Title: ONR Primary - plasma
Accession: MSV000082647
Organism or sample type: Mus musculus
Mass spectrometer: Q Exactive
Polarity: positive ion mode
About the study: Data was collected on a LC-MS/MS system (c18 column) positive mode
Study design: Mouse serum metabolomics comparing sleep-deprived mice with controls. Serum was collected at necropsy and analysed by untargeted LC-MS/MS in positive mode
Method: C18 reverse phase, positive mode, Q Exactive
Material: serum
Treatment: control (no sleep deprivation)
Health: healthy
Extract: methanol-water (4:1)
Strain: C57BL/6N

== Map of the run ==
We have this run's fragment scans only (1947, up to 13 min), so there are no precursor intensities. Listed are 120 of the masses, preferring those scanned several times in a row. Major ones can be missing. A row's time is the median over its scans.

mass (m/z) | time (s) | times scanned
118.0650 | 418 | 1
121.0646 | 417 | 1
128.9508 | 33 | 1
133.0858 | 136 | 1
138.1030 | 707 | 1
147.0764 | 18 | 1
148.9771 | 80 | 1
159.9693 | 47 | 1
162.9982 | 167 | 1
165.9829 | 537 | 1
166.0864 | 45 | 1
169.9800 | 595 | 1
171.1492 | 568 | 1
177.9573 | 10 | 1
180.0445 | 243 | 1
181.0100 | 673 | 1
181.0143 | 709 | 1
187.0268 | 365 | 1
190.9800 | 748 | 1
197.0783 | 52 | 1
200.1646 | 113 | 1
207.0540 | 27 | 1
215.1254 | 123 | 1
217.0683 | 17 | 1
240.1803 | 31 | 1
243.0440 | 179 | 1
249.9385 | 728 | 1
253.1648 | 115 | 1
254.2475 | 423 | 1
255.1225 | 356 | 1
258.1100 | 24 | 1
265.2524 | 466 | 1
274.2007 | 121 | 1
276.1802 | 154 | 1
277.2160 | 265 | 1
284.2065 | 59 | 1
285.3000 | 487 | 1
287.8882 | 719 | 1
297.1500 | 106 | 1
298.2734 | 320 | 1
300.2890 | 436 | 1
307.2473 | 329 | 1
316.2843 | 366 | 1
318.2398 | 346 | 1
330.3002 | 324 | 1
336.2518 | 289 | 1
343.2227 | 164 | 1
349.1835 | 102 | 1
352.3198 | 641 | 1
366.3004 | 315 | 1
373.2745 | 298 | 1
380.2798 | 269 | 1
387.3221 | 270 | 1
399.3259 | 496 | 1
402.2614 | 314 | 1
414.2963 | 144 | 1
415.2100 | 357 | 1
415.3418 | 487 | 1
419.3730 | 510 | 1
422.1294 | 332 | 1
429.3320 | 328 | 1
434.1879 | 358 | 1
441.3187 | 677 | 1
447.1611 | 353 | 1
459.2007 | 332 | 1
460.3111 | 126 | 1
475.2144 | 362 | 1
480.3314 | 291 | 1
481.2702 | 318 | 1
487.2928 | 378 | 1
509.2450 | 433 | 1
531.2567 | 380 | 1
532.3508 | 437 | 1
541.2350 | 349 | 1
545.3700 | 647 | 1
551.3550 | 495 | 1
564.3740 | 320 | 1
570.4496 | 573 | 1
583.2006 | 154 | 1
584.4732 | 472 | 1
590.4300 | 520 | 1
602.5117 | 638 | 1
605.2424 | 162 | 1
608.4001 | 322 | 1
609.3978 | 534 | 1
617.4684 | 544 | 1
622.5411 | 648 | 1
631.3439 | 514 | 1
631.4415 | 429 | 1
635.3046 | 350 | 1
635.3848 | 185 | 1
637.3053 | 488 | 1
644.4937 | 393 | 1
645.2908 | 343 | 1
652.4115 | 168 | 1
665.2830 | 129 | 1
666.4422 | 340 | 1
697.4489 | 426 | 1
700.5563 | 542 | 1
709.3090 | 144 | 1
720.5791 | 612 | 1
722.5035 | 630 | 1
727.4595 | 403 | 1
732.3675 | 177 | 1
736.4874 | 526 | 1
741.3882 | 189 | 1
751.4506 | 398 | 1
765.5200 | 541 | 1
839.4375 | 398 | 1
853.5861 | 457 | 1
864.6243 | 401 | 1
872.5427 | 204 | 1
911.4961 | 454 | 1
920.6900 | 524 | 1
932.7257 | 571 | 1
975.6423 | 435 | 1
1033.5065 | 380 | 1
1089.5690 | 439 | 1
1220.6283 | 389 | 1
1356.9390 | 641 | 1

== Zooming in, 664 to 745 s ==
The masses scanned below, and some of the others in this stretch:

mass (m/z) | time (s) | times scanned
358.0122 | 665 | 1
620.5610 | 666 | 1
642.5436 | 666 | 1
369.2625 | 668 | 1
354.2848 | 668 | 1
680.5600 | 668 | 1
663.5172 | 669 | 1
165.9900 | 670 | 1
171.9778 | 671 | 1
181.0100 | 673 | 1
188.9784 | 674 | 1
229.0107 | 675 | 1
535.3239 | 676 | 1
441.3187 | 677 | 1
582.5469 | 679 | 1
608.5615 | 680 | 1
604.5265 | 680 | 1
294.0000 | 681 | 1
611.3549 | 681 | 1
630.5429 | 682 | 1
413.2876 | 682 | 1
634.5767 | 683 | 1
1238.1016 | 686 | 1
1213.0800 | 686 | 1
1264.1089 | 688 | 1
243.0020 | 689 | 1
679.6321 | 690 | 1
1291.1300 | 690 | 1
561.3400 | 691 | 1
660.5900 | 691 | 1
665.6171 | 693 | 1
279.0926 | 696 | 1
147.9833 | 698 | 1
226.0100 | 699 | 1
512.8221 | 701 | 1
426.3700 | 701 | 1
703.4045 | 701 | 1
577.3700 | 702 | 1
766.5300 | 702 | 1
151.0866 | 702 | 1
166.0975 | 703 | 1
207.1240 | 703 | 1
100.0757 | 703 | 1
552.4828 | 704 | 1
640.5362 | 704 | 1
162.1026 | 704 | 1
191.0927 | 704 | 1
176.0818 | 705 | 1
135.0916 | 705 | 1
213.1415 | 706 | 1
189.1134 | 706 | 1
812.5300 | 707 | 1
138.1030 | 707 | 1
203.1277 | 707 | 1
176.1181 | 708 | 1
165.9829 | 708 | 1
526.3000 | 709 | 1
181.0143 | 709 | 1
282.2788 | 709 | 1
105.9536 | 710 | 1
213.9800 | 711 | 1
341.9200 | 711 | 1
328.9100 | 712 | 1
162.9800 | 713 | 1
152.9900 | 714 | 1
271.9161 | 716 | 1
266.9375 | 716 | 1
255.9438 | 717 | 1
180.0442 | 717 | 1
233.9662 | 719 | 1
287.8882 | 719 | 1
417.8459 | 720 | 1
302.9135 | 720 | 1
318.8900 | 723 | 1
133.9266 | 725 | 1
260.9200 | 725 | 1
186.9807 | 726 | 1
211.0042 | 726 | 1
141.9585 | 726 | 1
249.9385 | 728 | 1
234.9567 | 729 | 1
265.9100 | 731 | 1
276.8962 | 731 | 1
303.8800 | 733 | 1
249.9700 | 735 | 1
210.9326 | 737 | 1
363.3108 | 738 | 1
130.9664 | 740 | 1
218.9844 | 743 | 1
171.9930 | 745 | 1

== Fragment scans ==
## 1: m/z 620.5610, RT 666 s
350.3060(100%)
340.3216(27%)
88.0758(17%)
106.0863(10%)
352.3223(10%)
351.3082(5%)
Ion formula probably C39H74NO4+. (p = 0.70).
Peak assignments:
352.3223 C22H42NO2+
350.3060 C22H40NO2+
340.3216 C21H42NO2+
106.0863 C4H12NO2+
88.0758 C4H10NO+

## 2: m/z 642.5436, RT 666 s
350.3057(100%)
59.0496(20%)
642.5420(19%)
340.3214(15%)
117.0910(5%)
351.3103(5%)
Formula candidates: C41H72NO4+, score 0.57. Assuming C41H72NO4+: assigned ions: 350.3057 C22H40NO2+, 340.3214 C21H42NO2+, 117.0910 C6H13O2+, 59.0496 C3H7O+.

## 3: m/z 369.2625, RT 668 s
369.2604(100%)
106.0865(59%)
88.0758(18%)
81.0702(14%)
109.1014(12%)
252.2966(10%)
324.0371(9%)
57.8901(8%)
Low-mass fragments fit 109.1014 C8H13+, 106.0865 C4H12NO2+, 88.0758 C4H10NO+, 81.0702 C6H9+.

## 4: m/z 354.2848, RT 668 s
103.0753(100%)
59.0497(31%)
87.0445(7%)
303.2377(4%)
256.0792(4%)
Likely formula C17H36O6 ([M+NH4]+, ion C17H40NO6+). (p = 0.92). Class: Organooxygen compounds.
Possible structures for C17H36O6 [M+NH4]+ (probability):
CCCCOCCOCCOCOCCOCCOCCCC (0.42)
not listed (0.58)
Peak assignments:
103.0753 C5H11O2+
87.0445 C4H7O2+
59.0497 C3H7O+

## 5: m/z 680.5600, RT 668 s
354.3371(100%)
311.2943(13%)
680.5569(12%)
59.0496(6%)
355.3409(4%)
Formula candidates: C44H74NO4+, score 0.64; C37H79NO7P+, score 0.11. Assuming C44H74NO4+: assigned ions: 354.3371 C22H44NO2+, 311.2943 C20H39O2+, 59.0496 C3H7O+.

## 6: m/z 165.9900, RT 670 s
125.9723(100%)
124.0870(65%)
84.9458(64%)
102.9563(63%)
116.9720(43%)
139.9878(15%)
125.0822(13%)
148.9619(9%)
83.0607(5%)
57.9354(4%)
Reads as inorganic or metal-containing ion. (p = 0.80)

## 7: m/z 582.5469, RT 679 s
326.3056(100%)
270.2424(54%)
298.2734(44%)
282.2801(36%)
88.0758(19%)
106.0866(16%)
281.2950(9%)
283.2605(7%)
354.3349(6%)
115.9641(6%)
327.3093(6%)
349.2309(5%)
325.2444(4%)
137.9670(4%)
Ion formula probably C36H72NO4+. (p = 0.68).
Possible structures for C36H71NO4 [M+H]+ (probability):
2-[hexadecanoyl(2-hydroxyethyl)amino]ethyl hexadecanoate, CCCCCCCCCCCCCCCC(=O)OCCN(CCO)C(=O)CCCCCCCCCCCCCCC (0.16)
not listed (0.84)
Peak assignments:
326.3056 C20H40NO2+
298.2734 C18H36NO2+
282.2801 C18H36NO+
270.2424 C16H32NO2+
106.0866 C4H12NO2+
88.0758 C4H10NO+

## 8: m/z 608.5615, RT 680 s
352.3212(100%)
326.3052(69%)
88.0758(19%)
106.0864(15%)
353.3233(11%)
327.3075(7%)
Composition C38H74NO4+; not identified further. (p = 0.97). Class: Fatty Acyls.
Peak assignments:
352.3212 C22H42NO2+
326.3052 C20H40NO2+
106.0864 C4H12NO2+
88.0758 C4H10NO+

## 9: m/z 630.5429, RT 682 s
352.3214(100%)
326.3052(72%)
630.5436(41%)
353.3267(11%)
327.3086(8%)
Likely formula C38H73NO4 ([M+Na]+, ion C38H73NNaO4+). (p = 0.73). Class: Fatty Acyls. Another ion of the same compound would help confirm this.
Peak assignments:
630.5436 C38H73NNaO4+ (precursor)
352.3214 C22H42NO2+
326.3052 C20H40NO2+

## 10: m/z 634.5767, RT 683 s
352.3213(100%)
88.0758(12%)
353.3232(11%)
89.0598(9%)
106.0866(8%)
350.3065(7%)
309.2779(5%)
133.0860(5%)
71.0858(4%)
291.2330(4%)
Composition C40H76NO4+; not identified further. (p = 0.99). Class: Fatty Acyls.
Peak assignments:
352.3213 C22H42NO2+
350.3065 C22H40NO2+
309.2779 C20H37O2+
291.2330 C19H31O2+
106.0866 C4H12NO2+
88.0758 C4H10NO+
71.0858 C5H11+

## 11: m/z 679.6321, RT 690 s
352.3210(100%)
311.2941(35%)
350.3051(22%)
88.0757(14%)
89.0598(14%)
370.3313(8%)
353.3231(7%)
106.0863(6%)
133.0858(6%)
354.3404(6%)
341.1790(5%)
Low-mass fragments fit 106.0863 C4H12NO2+, 89.0598 C4H9O2+, 88.0757 C4H10NO+. Formula candidates: C42H83N2O4+, score 0.50.

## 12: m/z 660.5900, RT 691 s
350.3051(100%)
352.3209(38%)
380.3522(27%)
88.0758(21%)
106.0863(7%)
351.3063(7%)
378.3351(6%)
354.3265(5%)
Low-mass fragments fit 106.0863 C4H12NO2+, 88.0758 C4H10NO+. Formula candidates: C42H78NO4+, score 0.29.

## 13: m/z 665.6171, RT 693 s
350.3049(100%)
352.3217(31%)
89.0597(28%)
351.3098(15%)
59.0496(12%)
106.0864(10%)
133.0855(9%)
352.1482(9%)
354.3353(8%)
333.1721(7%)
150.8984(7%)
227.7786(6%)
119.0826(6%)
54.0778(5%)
Formula candidates: C41H81N2O4+, score 0.59. If right, neutral C41H80N2O4, [M+H]+. Assuming C41H81N2O4+: fragments: 354.3353 C22H44NO2+, 352.3217 C22H42NO2+, 350.3049 C22H40NO2+, 106.0864 C4H12NO2+, 59.0496 C3H7O+.

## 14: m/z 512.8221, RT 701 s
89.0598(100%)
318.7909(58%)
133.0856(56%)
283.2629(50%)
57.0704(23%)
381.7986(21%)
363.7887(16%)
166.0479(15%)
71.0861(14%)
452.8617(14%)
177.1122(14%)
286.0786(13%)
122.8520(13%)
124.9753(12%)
Low-mass fragments fit 89.0598 C4H9O2+, 71.0861 C5H11+, 57.0704 C4H9+.

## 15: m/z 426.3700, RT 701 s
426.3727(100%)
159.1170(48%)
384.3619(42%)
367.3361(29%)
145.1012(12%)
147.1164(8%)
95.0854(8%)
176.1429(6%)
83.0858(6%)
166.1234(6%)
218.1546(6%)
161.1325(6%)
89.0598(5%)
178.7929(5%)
Low-mass fragments fit 161.1325 C12H17+, 159.1170 C12H15+, 147.1164 C11H15+, 145.1012 C11H13+, 95.0854 C7H11+, 89.0598 C4H9O2+, 83.0858 C6H11+.

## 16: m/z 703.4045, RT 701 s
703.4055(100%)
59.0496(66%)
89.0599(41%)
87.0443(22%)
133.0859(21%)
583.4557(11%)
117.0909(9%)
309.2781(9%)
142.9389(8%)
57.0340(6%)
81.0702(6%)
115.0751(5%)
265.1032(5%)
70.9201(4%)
Low-mass fragments fit 117.0909 C6H13O2+, 115.0751 C6H11O2+, 89.0599 C4H9O2+, 87.0443 C4H7O2+, 81.0702 C6H9+, 59.0496 C3H7O+, 57.0340 C3H5O+.

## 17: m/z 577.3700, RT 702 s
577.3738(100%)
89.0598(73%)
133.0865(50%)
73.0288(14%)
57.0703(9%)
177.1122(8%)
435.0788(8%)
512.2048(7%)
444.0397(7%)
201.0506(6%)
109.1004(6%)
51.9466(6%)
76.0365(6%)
Low-mass fragments fit 89.0598 C4H9O2+, 73.0288 C3H5O2+, 57.0703 C4H9+. Formula candidates: C28H53N2O10+, score 0.12.

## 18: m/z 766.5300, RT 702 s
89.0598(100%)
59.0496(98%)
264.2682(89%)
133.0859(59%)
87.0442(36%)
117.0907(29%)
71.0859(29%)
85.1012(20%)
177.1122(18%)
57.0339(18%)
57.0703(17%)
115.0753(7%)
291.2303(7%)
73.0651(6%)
Composition C39H76NO13+; not identified further. (p = 0.99).
Peak assignments:
264.2682 C18H34N+
177.1122 C8H17O4+
117.0907 C6H13O2+
115.0753 C6H11O2+
89.0598 C4H9O2+
87.0442 C4H7O2+
85.1012 C6H13+
73.0651 C4H9O+
71.0859 C5H11+
59.0496 C3H7O+
57.0703 C4H9+
57.0339 C3H5O+

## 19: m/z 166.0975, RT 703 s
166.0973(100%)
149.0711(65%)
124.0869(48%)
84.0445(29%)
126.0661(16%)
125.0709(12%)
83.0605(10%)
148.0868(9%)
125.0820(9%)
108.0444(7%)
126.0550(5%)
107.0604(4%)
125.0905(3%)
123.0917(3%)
Composition C8H12N3O+; not identified further. (p = 1.00).
Peak assignments:
166.0973 C8H12N3O+ (precursor)
149.0711 C8H9N2O+
148.0868 C8H10N3+
126.0661 C5H8N3O+
125.0709 C6H9N2O+
124.0869 C6H10N3+
123.0917 C7H11N2+
108.0444 C6H6NO+
107.0604 C6H7N2+
84.0445 C4H6NO+
83.0605 C4H7N2+

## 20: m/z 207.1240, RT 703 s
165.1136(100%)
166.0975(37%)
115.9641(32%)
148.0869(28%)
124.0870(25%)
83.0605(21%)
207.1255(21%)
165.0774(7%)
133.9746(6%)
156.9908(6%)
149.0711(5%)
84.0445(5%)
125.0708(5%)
Composition C10H15N4O+; not identified further. (p = 0.95).
Peak assignments:
207.1255 C10H15N4O+ (precursor)
166.0975 C8H12N3O+
165.1136 C8H13N4+
165.0774 C7H9N4O+
149.0711 C8H9N2O+
148.0869 C8H10N3+
125.0708 C6H9N2O+
124.0870 C6H10N3+
84.0445 C4H6NO+
83.0605 C4H7N2+

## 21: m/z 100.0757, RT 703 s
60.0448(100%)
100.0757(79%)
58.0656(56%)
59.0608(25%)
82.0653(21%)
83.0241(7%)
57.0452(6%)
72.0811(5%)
Composition C5H10NO+; not identified further. (p = 1.00).
Peak assignments:
100.0757 C5H10NO+ (precursor)
82.0653 C5H8N+
72.0811 C4H10N+
60.0448 C2H6NO+
58.0656 C3H8N+

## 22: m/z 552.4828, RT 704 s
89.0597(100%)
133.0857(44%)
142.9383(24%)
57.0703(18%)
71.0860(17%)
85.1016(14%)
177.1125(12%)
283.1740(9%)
Likely formula C30H62O7 ([M+NH4]+, ion C30H66NO7+). (p = 0.97). Class: Organooxygen compounds.
Peak assignments:
283.1740 C12H27O7+
85.1016 C6H13+
71.0860 C5H11+
57.0703 C4H9+

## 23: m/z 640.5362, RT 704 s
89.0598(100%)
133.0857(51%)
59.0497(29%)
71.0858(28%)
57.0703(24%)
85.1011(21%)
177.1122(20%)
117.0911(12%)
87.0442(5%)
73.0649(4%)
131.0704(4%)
Tentatively CCCCCCCCCCCCCCCCCCOCCOCCOCCOCCOCCOCCOCCOCCO or a related isomer (C34H70O9, [M+NH4]+). (p = 0.60). Class: Organooxygen compounds.
Peak assignments:
131.0704 C6H11O3+
117.0911 C6H13O2+
87.0442 C4H7O2+
85.1011 C6H13+
73.0649 C4H9O+
71.0858 C5H11+
59.0497 C3H7O+
57.0703 C4H9+

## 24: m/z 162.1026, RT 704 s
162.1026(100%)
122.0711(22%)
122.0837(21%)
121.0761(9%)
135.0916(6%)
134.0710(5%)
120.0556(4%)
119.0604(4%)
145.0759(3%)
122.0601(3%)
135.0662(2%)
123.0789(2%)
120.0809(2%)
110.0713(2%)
Composition C9H12N3+; not identified further. (p = 1.00).
Peak assignments:
162.1026 C9H12N3+ (precursor)
145.0759 C9H9N2+
135.0916 C8H11N2+
134.0710 C7H8N3+
123.0789 C6H9N3+•
122.0837 C7H10N2+•
122.0711 C6H8N3+
121.0761 C7H9N2+
120.0809 C8H10N+
120.0556 C6H6N3+
119.0604 C7H7N2+
110.0713 C5H8N3+

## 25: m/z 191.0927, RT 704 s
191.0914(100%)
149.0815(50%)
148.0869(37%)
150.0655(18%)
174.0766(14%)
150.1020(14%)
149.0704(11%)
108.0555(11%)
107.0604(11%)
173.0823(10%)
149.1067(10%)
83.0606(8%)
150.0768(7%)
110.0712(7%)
Composition C9H11N4O+; not identified further. (p = 0.99).
Peak assignments:
191.0914 C9H11N4O+ (precursor)
173.0823 C9H9N4+
150.0655 C7H8N3O+
149.0815 C7H9N4+
149.0704 C8H9N2O+
148.0869 C8H10N3+
110.0712 C5H8N3+
108.0555 C5H6N3+
107.0604 C6H7N2+
83.0606 C4H7N2+

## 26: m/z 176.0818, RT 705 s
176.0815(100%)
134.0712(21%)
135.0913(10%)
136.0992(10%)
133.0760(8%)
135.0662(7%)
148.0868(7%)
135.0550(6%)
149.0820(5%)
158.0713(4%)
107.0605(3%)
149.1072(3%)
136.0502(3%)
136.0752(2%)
Composition C9H10N3O+; not identified further. (p = 0.99).
Peak assignments:
176.0815 C9H10N3O+ (precursor)
158.0713 C9H8N3+
148.0868 C8H10N3+
136.0752 C8H10NO+
136.0502 C6H6N3O+
135.0550 C7H7N2O+
134.0712 C7H8N3+
107.0605 C6H7N2+

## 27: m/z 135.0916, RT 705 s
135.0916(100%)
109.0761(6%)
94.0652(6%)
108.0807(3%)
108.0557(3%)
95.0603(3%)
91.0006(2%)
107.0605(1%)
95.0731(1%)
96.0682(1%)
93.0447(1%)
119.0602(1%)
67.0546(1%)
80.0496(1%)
Composition C8H11N2+; not identified further. (p = 1.00).
Peak assignments:
135.0916 C8H11N2+ (precursor)
119.0602 C7H7N2+
109.0761 C6H9N2+
108.0807 C7H10N+
107.0605 C6H7N2+
95.0603 C5H7N2+
94.0652 C6H8N+
93.0447 C5H5N2+
80.0496 C5H6N+
67.0546 C5H7+

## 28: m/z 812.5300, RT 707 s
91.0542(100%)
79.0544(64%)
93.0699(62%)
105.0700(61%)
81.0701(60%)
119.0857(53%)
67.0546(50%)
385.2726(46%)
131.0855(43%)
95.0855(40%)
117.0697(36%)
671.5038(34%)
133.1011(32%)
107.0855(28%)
Ion formula probably C47H74NO10+. (p = 0.59).
Peak assignments:
671.5038 C45H67O4+
385.2726 C25H37O3+
131.0855 C10H11+
119.0857 C9H11+
117.0697 C9H9+
107.0855 C8H11+
105.0700 C8H9+
95.0855 C7H11+
93.0699 C7H9+
91.0542 C7H7+
81.0701 C6H9+
79.0544 C6H7+
67.0546 C5H7+

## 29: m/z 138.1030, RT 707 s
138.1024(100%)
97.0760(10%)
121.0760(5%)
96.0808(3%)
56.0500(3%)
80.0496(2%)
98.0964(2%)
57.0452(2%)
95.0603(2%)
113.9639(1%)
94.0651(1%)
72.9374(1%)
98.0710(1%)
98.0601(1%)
Composition C7H12N3+; not identified further. (p = 1.00).
Peak assignments:
138.1024 C7H12N3+ (precursor)
121.0760 C7H9N2+
98.0964 C6H12N+
98.0710 C4H8N3+
97.0760 C5H9N2+
96.0808 C6H10N+
95.0603 C5H7N2+
94.0651 C6H8N+
80.0496 C5H6N+
57.0452 C2H5N2+
56.0500 C3H6N+

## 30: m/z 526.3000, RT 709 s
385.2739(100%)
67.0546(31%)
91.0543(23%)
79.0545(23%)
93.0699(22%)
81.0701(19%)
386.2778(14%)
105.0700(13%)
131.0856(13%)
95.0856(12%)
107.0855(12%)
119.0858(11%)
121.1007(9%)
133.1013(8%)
Formula candidates: C27H44NO9+, score 0.77. Assuming C27H44NO9+: assigned ions: 385.2739 C25H37O3+, 131.0856 C10H11+, 121.1007 C9H13+, 119.0858 C9H11+, 107.0855 C8H11+, 105.0700 C8H9+, 95.0856 C7H11+, 93.0699 C7H9+, 91.0543 C7H7+, 81.0701 C6H9+, 79.0545 C6H7+, 67.0546 C5H7+.

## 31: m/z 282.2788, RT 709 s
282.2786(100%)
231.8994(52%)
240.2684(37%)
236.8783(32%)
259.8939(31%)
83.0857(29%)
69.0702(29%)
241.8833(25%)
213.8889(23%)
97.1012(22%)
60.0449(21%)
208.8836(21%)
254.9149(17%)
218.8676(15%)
Composition C18H36NO+; not identified further.

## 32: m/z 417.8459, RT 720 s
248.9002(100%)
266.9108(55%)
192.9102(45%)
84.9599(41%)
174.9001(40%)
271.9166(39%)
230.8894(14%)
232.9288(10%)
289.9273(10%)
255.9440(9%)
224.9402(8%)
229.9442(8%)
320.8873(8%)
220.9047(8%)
Reads as inorganic or metal-containing ion. (p = 0.80)

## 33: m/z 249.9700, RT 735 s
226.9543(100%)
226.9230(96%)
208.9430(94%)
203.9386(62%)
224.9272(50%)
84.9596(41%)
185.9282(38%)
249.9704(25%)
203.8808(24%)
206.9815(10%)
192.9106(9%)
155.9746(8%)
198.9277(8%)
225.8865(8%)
Reads as inorganic or metal-containing ion. (p = 0.80)

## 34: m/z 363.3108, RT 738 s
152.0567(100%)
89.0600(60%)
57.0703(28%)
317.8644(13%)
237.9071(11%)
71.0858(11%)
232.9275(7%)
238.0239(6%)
Low-mass fragments fit 89.0600 C4H9O2+, 71.0858 C5H11+, 57.0703 C4H9+.

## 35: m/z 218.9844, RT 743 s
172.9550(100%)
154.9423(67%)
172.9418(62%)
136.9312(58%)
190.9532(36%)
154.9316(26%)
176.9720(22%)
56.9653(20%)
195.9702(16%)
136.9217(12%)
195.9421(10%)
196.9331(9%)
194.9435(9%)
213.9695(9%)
Reads as inorganic or metal-containing ion. (p = 0.80)

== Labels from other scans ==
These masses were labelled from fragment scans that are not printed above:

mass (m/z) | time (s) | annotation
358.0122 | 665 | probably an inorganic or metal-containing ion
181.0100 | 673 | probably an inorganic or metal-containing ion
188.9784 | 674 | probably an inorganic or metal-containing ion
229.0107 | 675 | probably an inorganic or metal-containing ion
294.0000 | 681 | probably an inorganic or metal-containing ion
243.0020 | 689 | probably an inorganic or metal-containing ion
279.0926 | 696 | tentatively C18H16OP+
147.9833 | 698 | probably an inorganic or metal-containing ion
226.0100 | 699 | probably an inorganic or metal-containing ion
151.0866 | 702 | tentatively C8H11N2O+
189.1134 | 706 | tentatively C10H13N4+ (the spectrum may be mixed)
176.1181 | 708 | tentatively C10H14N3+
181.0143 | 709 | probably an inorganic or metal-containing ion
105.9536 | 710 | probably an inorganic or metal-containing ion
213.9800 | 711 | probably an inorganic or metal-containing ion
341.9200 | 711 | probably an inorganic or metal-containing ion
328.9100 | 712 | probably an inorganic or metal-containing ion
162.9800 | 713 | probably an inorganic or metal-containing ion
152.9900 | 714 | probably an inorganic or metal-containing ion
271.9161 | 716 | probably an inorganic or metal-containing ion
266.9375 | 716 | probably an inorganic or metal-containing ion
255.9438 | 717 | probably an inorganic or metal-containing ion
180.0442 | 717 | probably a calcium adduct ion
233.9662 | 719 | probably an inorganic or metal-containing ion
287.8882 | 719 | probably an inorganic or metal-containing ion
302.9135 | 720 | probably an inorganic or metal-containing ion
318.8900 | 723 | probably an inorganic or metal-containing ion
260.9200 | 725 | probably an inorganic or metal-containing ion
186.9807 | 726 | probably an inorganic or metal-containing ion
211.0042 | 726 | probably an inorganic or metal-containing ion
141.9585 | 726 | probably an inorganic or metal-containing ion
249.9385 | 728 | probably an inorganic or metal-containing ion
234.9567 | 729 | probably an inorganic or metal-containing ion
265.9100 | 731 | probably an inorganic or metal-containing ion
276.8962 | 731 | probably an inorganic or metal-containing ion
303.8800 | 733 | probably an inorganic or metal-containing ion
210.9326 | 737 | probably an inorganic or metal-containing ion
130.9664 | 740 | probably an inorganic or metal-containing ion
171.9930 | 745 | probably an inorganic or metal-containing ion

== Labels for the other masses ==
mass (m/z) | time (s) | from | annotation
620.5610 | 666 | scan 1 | tentatively C39H74NO4+
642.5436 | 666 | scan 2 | unknown
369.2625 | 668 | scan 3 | unknown
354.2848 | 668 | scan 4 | probably C17H36O6 [M+NH4]+
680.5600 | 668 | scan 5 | unknown
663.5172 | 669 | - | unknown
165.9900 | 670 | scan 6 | probably an inorganic or metal-containing ion
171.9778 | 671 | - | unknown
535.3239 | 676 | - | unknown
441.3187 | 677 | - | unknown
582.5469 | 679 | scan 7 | tentatively C36H72NO4+
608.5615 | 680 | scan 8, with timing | probably [M+H]+ of the molecule that gives 630.5429 (C38H73NO4)
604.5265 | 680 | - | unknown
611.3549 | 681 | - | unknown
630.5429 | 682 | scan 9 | probably C38H73NO4 [M+Na]+
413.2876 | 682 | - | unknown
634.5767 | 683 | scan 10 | C40H76NO4+
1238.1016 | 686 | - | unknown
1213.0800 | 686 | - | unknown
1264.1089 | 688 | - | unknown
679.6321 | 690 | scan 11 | unknown
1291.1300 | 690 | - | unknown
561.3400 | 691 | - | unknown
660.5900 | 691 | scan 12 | unknown
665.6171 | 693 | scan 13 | unknown
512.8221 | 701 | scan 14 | unknown
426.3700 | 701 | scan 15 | unknown
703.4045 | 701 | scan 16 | unknown
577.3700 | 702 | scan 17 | unknown
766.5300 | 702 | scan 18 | C39H76NO13+
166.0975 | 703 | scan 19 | C8H12N3O+
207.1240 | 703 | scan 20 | C10H15N4O+
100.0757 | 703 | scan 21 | C5H10NO+
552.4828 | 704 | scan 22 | probably C30H62O7 [M+NH4]+
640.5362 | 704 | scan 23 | tentatively CCCCCCCCCCCCCCCCCCOCCOCCOCCOCCOCCOCCOCCOCCO or an isomer, C34H70O9 [M+NH4]+, usually a lab contaminant
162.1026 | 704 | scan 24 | C9H12N3+
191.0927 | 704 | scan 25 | C9H11N4O+
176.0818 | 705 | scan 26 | C9H10N3O+
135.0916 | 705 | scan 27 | C8H11N2+
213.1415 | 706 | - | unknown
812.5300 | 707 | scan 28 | tentatively C47H74NO10+
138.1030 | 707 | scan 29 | C7H12N3+
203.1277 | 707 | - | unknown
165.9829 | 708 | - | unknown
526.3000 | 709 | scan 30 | unknown
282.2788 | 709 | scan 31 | probably C18H36NO+
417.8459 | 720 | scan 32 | probably an inorganic or metal-containing ion
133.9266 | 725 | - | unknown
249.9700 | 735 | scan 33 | probably an inorganic or metal-containing ion
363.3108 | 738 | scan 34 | unknown
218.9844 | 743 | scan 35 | probably an inorganic or metal-containing ion

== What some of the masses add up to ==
- At 682 s, 2 masses probably come from one molecule, C38H73NO4: 630.5429 [M+Na]+ and 608.5615 [M+H]+.